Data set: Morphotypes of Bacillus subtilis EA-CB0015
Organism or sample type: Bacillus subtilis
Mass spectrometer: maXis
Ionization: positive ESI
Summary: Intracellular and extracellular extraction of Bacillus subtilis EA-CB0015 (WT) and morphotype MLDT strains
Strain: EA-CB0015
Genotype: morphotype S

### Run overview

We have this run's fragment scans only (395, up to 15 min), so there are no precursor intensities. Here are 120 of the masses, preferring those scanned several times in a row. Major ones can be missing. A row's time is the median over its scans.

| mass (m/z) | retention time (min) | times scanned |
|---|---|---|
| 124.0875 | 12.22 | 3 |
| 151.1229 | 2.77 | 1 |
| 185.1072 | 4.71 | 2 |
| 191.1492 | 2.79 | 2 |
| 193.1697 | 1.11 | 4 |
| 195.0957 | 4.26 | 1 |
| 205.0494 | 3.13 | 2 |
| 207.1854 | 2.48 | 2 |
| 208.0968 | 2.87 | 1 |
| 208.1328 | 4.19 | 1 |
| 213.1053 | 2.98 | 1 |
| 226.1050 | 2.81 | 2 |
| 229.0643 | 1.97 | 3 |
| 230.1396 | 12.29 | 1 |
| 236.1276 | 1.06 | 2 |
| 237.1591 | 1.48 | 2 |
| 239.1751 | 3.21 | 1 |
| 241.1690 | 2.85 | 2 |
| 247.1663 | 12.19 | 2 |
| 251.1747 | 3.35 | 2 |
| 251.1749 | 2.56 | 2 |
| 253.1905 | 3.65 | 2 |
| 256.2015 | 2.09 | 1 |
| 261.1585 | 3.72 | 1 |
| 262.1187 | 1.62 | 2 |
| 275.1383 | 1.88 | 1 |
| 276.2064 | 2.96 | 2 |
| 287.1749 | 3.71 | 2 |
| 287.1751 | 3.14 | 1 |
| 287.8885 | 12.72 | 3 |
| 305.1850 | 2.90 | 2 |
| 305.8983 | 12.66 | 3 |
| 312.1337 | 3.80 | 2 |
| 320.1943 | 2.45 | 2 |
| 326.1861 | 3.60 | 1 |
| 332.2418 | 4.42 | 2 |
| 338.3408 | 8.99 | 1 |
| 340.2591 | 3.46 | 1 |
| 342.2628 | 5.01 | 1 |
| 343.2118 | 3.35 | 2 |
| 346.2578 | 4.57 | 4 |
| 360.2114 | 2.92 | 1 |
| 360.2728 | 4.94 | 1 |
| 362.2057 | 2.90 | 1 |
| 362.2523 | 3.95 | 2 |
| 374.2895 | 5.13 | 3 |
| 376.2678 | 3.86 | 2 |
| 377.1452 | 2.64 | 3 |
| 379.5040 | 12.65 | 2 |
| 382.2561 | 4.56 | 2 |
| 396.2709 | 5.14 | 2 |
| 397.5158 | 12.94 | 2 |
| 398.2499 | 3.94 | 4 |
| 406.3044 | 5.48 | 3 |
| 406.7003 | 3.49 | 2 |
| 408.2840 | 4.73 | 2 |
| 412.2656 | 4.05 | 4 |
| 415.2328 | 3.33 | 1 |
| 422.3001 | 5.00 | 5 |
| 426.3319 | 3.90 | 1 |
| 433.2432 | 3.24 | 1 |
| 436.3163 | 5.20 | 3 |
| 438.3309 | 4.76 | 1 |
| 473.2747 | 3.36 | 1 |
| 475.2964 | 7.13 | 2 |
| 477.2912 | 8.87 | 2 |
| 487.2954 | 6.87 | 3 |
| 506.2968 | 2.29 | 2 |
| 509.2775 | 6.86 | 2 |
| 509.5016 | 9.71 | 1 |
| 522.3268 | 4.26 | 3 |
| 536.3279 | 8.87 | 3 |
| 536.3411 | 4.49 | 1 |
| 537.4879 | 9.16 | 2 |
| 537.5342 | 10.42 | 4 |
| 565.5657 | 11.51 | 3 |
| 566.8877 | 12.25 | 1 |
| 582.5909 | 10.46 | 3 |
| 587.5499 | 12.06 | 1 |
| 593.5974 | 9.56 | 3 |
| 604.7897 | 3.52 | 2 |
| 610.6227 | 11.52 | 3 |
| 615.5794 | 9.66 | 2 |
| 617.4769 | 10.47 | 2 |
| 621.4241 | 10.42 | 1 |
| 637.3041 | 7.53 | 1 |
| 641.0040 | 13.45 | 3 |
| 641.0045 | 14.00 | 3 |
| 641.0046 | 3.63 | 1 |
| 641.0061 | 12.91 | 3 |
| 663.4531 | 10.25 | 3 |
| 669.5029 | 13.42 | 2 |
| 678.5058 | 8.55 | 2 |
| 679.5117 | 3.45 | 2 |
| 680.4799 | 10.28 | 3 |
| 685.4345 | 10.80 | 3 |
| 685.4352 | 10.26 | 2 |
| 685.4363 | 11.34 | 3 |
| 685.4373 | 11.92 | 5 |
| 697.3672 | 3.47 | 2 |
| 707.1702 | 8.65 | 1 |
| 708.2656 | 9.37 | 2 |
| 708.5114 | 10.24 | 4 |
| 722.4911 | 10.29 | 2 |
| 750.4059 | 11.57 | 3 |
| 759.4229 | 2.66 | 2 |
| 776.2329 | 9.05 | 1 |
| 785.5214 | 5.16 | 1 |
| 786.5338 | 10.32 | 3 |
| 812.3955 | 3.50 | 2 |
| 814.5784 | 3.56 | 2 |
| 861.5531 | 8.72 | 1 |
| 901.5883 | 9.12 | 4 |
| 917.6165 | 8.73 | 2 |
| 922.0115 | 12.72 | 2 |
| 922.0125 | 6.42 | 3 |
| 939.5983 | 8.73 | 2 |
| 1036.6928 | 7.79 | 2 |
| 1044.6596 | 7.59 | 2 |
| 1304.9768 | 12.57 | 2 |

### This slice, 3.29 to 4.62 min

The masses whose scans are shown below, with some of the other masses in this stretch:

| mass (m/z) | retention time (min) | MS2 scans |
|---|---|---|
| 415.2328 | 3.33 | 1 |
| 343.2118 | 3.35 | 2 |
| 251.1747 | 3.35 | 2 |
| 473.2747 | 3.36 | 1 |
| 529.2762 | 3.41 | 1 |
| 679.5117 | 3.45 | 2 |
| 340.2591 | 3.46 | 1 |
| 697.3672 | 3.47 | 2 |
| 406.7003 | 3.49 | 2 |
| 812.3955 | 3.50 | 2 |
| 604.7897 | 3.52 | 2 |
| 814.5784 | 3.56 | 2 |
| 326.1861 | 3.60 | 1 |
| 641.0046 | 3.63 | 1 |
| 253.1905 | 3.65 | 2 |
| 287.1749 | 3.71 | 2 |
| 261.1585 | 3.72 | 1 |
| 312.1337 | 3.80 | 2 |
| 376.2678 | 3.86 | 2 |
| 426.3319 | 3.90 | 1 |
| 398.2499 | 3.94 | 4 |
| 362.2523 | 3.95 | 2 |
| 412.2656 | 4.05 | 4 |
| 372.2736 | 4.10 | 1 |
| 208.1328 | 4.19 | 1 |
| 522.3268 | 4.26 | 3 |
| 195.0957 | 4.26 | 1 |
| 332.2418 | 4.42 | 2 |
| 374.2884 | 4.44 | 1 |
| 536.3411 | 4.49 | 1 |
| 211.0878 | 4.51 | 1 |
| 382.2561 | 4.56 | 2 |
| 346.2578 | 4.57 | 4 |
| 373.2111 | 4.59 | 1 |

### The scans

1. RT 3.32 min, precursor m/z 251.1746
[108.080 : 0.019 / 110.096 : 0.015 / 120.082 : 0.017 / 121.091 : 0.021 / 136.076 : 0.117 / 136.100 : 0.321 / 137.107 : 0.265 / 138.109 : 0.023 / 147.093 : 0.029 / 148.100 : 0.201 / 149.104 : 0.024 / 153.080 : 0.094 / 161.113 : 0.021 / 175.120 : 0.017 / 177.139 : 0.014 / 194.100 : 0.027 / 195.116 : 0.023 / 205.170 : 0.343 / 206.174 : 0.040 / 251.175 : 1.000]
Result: C14H23N2O2+; most likely C14H22N2O2 as [M+H]+. No structure assigned. Estimated probability 0.98. Class: Carboxylic acids and derivatives.
Peak assignments: 108.080 = C7H10N+ (C7H13NO2 lost); 110.096 = C7H12N+ (C7H11NO2 lost); 120.082 = C8H10N+ (C6H13NO2 lost); 136.076 = C8H10NO+ (C6H13NO lost); 137.107 = C8H13N2+ (C6H10O2 lost); 147.093 = C9H11N2+ (C5H12O2 lost); 177.139 = C11H17N2+ (C3H6O2 lost); 205.170 = C13H21N2+ (CH2O2 lost); 251.175 = C14H23N2O2+ precursor

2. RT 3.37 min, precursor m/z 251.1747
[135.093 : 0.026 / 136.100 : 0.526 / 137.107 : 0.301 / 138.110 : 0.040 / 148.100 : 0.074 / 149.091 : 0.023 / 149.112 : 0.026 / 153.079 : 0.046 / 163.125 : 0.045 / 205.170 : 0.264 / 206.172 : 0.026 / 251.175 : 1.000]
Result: C14H23N2O2+; most likely C14H22N2O2 as [M+H]+. No structure assigned. Estimated probability 0.96. Class: Carboxylic acids and derivatives.
Peak assignments: 135.093 = C8H11N2+ (C6H12O2 lost); 137.107 = C8H13N2+ (C6H10O2 lost); 163.125 = C10H15N2+ (C4H8O2 lost); 205.170 = C13H21N2+ (CH2O2 lost); 251.175 = C14H23N2O2+ precursor

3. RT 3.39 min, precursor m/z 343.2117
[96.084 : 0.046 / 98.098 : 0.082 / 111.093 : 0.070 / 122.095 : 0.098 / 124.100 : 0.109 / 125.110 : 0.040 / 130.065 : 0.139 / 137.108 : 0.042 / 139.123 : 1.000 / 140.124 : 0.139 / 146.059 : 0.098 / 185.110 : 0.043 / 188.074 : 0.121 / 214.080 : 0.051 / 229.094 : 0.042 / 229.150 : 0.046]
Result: Low-mass fragments fit 111.093 C6H11N2+, 98.098 C6H12N+. No confident formula. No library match.

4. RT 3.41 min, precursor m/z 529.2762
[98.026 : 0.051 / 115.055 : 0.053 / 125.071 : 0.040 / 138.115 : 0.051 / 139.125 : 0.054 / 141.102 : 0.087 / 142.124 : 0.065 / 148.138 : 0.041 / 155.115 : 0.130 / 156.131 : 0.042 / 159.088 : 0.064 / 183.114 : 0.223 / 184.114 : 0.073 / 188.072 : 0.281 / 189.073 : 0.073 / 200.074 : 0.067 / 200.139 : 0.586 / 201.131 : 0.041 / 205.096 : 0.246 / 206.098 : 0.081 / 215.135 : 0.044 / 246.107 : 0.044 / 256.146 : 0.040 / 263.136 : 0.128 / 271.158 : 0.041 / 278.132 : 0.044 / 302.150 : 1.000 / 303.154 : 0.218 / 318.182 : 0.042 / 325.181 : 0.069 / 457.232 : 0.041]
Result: C26H37N6O6+; most likely C26H36N6O6 as [M+H]+. No structure assigned. Estimated probability 0.95.
Peak assignments: 115.055 = C9H7+; 125.071 = C6H9N2O+; 141.102 = C7H13N2O+; 142.124 = C8H16NO+; 159.088 = C5H11N4O2+; 183.114 = C9H15N2O2+; 188.072 = C11H10NO2+; 200.139 = C9H18N3O2+; 256.146 = C15H18N3O+; 263.136 = C9H19N4O5+; 302.150 = C16H20N3O3+; 318.182 = C17H24N3O3+
Structure candidates for C26H36N6O6 [M+H]+, most likely first: CCC(C)C(NC(=O)C(N)CC(N)=O)C(=O)N1CCCC1C(=O)NC(Cc1c[nH]c2ccccc12)C(=O)O (in silico): 14%; CC(C)CC(NC(=O)C(N)CC(N)=O)C(=O)N1CCCC1C(=O)NC(Cc1c[nH]c2ccccc12)C(=O)O (in silico): 4%; something else: 82%

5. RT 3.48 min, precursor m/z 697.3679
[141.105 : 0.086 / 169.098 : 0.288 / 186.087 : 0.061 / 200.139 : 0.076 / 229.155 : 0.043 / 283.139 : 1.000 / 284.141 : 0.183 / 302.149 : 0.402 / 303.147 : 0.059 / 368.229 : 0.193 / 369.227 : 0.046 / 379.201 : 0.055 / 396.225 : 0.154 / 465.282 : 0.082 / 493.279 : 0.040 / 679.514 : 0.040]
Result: C34H49N8O8+; most likely C34H48N8O8 as [M+H]+. No structure assigned. Estimated probability 0.97. Class: Polypeptides.
Peak assignments: 169.098 = C8H13N2O2+; 186.087 = C7H12N3O3+; 200.139 = C9H18N3O2+; 229.155 = C11H21N2O3+
Structure candidates for C34H48N8O8 [M+H]+, most likely first: CCC(C)C(NC(=O)C(CC(N)=O)NC(=O)C(C)NC(=O)C1CCCN1)C(=O)N1CCCC1C(=O)NC(Cc1c[nH]c2ccccc12)C(=O)O (in silico): 17%; something else: 83%

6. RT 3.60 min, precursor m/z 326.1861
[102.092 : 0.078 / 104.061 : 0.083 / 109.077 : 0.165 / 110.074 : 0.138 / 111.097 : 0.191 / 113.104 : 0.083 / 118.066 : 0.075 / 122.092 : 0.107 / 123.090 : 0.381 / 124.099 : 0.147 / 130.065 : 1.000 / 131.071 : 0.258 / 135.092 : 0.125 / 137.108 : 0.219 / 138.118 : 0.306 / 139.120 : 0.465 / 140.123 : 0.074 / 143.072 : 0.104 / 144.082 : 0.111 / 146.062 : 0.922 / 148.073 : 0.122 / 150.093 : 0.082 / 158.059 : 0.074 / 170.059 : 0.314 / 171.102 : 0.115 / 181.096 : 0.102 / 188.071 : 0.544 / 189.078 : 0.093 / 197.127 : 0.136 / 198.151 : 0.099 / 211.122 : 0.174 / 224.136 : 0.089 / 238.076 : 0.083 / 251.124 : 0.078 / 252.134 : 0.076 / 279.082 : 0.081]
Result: Tentative composition C19H24N3O2+. Estimated probability 0.63.
Peak assignments: 102.092 = C5H12NO+; 109.077 = C6H9N2+; 118.066 = C8H8N+; 122.092 = C3H12N3O2+; 130.065 = C9H8N+ (C10H16N2O2 lost); 135.092 = C8H11N2+ (C11H13NO2 lost); 137.108 = C8H13N2+ (C11H11NO2 lost); 144.082 = C10H10N+ (C9H14N2O2 lost); 146.062 = C9H8NO+ (C10H16N2O lost); 150.093 = C9H12NO+ (C10H12N2O lost); 170.059 = C11H8NO+ (C8H16N2O lost); 181.096 = C9H13N2O2+ (C10H11N lost); 188.071 = C11H10NO2+ (C8H14N2 lost); 198.151 = C11H20NO2+ (C8H4N2 lost); 211.122 = C14H15N2+ (C5H9NO2 lost)

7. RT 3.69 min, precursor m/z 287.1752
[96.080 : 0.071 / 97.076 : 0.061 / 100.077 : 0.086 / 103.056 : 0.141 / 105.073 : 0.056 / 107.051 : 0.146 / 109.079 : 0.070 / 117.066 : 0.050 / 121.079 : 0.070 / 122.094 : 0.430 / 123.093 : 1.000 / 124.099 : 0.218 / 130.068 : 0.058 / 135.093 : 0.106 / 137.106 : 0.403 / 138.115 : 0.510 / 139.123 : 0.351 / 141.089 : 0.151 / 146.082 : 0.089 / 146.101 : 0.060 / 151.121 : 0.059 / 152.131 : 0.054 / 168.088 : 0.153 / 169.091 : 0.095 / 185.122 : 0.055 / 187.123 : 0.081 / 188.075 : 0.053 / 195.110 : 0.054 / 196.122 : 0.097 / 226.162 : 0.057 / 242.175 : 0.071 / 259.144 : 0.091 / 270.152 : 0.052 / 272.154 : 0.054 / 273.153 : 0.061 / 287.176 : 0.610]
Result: C17H23N2O2+; most likely C17H22N2O2 as [M+H]+. No structure assigned. Estimated probability 0.92. Class: Carboxylic acids and derivatives.
Peak assignments: 96.080 = C6H10N+ (C11H13NO2 lost); 97.076 = C5H9N2+ (C12H14O2 lost); 100.077 = C5H10NO+ (C12H13NO lost); 103.056 = C8H7+ (C9H16N2O2 lost); 117.066 = C4H9N2O2+ (C13H14 lost); 123.093 = C7H11N2+ (C10H12O2 lost); 135.093 = C8H11N2+ (C9H12O2 lost); 139.123 = C8H15N2+ (C9H8O2 lost); 187.123 = C12H15N2+ (C5H8O2 lost); 259.144 = C15H19N2O2+ (C2H4 lost); 287.176 = C17H23N2O2+ precursor

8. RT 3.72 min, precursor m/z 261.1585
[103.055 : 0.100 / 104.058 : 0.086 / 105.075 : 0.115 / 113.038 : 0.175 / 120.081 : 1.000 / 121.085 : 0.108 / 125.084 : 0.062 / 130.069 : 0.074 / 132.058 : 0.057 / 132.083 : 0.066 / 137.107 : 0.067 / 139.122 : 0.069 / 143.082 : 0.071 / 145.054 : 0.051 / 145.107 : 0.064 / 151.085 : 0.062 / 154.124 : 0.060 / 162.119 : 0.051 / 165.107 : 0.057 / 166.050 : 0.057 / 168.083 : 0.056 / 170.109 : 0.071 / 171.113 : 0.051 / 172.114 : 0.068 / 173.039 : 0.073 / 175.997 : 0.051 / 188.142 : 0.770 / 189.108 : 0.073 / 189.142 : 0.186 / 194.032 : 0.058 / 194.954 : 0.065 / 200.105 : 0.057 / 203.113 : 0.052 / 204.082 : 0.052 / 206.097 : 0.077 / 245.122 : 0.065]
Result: Tentative composition C15H21N2O2+. Estimated probability 0.58.
Peak assignments: 103.055 = C8H7+ (C7H14N2O2 lost); 113.038 = C9H5+ (C6H16N2O2 lost); 120.081 = C8H10N+ (C7H11NO2 lost); 137.107 = C8H13N2+ (C7H8O2 lost); 139.122 = C8H15N2+ (C7H6O2 lost); 143.082 = C6H11N2O2+ (C9H10 lost); 154.124 = C9H16NO+ (C6H5NO lost); 171.113 = C8H15N2O2+ (C7H6 lost); 172.114 = C12H14N+ (C3H7NO2 lost); 188.142 = C13H18N+ (C2H3NO2 lost)

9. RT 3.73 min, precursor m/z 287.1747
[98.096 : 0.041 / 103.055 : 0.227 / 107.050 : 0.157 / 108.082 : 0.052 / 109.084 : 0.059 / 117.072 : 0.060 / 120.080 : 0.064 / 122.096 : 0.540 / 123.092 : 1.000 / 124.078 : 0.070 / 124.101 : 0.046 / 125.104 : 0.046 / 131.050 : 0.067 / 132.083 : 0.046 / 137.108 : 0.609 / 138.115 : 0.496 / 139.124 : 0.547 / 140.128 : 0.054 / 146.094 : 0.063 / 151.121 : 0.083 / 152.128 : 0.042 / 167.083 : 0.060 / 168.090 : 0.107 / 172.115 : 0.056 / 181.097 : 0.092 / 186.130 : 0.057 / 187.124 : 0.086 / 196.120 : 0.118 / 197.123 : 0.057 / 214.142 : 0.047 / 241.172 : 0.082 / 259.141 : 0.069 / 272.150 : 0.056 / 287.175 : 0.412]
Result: C17H23N2O2+; most likely C17H22N2O2 as [M+H]+. No structure assigned. Estimated probability 0.83.
Peak assignments: 98.096 = C6H12N+ (C11H11NO2 lost); 103.055 = C8H7+ (C9H16N2O2 lost); 107.050 = C7H7O+ (C10H16N2O lost); 108.082 = C7H10N+ (C10H13NO2 lost); 120.080 = C8H10N+ (C9H13NO2 lost); 122.096 = C8H12N+ (C9H11NO2 lost); 123.092 = C7H11N2+ (C10H12O2 lost); 131.050 = C9H7O+ (C8H16N2O lost); 137.108 = C8H13N2+ (C9H10O2 lost); 139.124 = C8H15N2+ (C9H8O2 lost); 167.083 = C8H11N2O2+ (C9H12 lost); 181.097 = C9H13N2O2+ (C8H10 lost); 187.124 = C12H15N2+ (C5H8O2 lost); 241.172 = C16H21N2+ (CH2O2 lost); 287.175 = C17H23N2O2+ precursor

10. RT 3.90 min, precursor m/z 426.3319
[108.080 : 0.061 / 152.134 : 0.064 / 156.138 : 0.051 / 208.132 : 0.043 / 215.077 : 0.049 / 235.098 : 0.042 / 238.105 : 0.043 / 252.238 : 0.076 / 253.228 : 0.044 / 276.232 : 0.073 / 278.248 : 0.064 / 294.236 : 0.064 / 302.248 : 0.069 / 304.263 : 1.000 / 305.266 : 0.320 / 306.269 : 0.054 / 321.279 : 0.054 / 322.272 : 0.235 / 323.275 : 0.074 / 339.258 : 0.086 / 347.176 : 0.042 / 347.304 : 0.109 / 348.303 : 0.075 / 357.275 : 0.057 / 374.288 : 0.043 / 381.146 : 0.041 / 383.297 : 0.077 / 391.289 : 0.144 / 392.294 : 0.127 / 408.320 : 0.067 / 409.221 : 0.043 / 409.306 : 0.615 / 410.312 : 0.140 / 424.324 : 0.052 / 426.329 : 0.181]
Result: Tentative composition C23H44N3O4+. Estimated probability 0.60.
Peak assignments: 108.080 = C7H10N+; 156.138 = C9H18NO+; 253.228 = C15H29N2O+ (C8H15NO3 lost); 276.232 = C18H30NO+ (C5H14N2O3 lost); 278.248 = C18H32NO+ (C5H12N2O3 lost); 302.248 = C20H32NO+; 321.279 = C21H37O2+ (C2H7N3O2 lost); 348.303 = C21H38N3O+ (C2H6O3 lost); 357.275 = C19H37N2O4+ (C4H7N lost); 392.294 = C22H38N3O3+; 408.320 = C23H42N3O3+ (H2O lost); 409.306 = C23H41N2O4+ (NH3 lost)

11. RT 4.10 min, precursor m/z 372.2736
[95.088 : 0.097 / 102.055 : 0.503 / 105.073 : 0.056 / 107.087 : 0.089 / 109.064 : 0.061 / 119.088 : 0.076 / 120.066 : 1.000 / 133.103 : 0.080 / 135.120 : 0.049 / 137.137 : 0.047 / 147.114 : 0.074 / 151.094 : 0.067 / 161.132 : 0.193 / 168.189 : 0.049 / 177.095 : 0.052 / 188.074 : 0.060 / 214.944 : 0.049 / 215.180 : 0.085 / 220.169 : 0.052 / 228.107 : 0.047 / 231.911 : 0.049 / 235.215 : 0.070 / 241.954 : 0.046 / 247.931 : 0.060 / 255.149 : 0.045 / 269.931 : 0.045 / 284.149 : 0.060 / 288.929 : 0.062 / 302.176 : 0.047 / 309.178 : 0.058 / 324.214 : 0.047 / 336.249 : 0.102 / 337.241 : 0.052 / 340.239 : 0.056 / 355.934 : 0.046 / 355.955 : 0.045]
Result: C20H38NO5+; most likely C20H37NO5 as [M+H]+. No structure assigned. Estimated probability 0.92. Class: Carboxylic acids and derivatives.
Peak assignments: 102.055 = C4H8NO2+; 107.087 = C8H11+; 109.064 = C7H9O+; 120.066 = C4H10NO3+; 133.103 = C10H13+; 161.132 = C12H17+; 337.241 = C20H33O4+ (H2O + NH3 lost)
Structure candidates for C20H37NO5 [M+H]+, most likely first: CCCCCCCCC(=O)CCCCCCC(=O)NC(C(=O)O)C(C)O (in silico): 11%; something else: 89%

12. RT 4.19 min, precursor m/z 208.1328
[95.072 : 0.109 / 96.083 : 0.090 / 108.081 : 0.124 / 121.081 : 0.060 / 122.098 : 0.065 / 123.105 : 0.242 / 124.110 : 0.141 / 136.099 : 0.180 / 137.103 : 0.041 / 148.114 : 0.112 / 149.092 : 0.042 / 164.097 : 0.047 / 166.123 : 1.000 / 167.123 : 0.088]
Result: The ion is C12H18NO2+. Estimated probability 1.00.
Peak assignments: 108.081 = C7H10N+ (C5H8O2 lost); 122.098 = C8H12N+ (C4H6O2 lost); 148.114 = C10H14N+ (C2H4O2 lost); 166.123 = C10H16NO+ (C2H2O lost)

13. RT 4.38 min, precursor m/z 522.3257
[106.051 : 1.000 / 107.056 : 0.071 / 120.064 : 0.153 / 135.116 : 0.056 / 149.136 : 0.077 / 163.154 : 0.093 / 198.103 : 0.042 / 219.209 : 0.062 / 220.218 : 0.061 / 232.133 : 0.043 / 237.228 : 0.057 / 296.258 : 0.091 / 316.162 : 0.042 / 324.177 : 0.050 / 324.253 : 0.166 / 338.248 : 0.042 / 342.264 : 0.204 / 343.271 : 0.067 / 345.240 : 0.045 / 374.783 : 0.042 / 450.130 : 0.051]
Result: The ion is C25H48NO10+. Estimated probability 0.91.
Peak assignments: 106.051 = C3H8NO3+; 135.116 = C10H15+; 232.133 = C14H18NO2+; 296.258 = C18H34NO2+; 316.162 = C11H26NO9+; 324.253 = C19H34NO3+ (C6H14O7 lost); 342.264 = C19H36NO4+ (C6H12O6 lost)

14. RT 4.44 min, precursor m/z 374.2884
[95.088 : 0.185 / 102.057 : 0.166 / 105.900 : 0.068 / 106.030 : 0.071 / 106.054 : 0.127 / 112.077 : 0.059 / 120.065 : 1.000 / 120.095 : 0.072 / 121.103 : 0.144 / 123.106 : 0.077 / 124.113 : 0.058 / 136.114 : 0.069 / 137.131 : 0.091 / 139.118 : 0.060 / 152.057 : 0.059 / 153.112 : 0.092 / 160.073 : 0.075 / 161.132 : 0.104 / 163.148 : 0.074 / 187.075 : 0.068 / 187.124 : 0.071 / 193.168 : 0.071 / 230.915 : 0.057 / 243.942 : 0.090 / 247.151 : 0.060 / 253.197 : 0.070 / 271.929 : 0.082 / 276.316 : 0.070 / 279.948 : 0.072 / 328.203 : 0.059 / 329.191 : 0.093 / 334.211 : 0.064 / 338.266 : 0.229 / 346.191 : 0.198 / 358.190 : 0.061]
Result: Tentative composition C20H40NO5+. Estimated probability 0.83.
Peak assignments: 106.030 = C6H4NO+; 112.077 = C6H10NO+; 120.065 = C4H10NO3+; 121.103 = C9H13+; 124.113 = C8H14N+; 136.114 = C9H14N+; 161.132 = C12H17+; 163.148 = C12H19+

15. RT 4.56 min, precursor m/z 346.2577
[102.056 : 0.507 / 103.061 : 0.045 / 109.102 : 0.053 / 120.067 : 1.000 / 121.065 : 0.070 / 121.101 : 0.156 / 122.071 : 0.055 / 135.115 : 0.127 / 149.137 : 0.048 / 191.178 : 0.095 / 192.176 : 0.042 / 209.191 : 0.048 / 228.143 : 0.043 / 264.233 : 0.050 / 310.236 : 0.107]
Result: C18H36NO5+; most likely C18H35NO5 as [M+H]+. No structure assigned. Estimated probability 0.95. Class: Carboxylic acids and derivatives.
Peak assignments: 102.056 = C4H8NO2+; 109.102 = C8H13+; 120.067 = C4H10NO3+; 121.065 = C8H9O+; 121.101 = C9H13+; 209.191 = C14H25O+ (C4H11NO4 lost); 264.233 = C17H30NO+; 310.236 = C18H32NO3+ (2 H2O lost)

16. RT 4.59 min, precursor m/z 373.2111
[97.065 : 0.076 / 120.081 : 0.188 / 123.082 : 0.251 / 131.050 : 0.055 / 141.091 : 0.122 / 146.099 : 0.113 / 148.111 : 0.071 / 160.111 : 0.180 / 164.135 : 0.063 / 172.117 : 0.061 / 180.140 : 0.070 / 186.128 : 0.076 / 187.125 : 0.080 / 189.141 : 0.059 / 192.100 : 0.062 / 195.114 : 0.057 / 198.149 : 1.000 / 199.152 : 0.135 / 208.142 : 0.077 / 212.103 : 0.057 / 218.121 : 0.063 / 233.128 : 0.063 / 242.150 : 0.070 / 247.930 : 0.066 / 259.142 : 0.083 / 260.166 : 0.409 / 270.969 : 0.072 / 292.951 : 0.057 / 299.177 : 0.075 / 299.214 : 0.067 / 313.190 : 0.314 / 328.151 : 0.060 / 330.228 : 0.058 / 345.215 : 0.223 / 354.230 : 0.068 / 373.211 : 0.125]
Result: Mass differences fit C2H4O2 to 313.190. Low-mass fragments fit 123.082 C8H11O+. No confident formula. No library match.

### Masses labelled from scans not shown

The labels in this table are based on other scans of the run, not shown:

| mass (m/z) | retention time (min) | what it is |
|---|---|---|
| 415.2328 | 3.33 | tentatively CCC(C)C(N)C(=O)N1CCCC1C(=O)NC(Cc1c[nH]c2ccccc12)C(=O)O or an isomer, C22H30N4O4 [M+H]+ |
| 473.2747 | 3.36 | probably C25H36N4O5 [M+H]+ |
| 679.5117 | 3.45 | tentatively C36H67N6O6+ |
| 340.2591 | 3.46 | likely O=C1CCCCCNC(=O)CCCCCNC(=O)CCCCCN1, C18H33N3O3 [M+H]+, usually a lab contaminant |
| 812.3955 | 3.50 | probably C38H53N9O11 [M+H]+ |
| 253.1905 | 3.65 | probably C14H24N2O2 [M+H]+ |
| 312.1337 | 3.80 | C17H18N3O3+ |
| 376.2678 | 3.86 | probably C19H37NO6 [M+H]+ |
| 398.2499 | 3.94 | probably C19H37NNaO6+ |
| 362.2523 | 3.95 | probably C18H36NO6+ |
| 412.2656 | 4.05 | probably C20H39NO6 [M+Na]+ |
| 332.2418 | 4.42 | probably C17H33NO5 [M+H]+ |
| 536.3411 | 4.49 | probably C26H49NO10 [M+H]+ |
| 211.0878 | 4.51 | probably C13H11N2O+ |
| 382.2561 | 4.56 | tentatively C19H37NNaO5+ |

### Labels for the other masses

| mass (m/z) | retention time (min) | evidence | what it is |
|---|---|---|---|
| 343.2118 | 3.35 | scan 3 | not assigned |
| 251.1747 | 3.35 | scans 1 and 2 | probably C14H22N2O2 [M+H]+ |
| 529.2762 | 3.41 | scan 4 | probably C26H36N6O6 [M+H]+ |
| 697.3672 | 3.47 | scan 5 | probably C34H48N8O8 [M+H]+ |
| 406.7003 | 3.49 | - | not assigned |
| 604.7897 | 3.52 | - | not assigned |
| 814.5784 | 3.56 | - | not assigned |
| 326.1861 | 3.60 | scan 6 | tentatively C19H24N3O2+ |
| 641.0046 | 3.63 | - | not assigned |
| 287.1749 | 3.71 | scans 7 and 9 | probably C17H22N2O2 [M+H]+ |
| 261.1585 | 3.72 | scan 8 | tentatively C15H21N2O2+ |
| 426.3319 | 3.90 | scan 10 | tentatively C23H44N3O4+ |
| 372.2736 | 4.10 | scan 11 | probably C20H37NO5 [M+H]+ |
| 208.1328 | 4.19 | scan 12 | C12H18NO2+ |
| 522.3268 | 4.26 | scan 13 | C25H48NO10+ |
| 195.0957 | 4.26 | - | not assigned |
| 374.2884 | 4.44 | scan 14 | tentatively C20H40NO5+ |
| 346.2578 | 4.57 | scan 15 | probably C18H35NO5 [M+H]+ |
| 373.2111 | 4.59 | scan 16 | not assigned |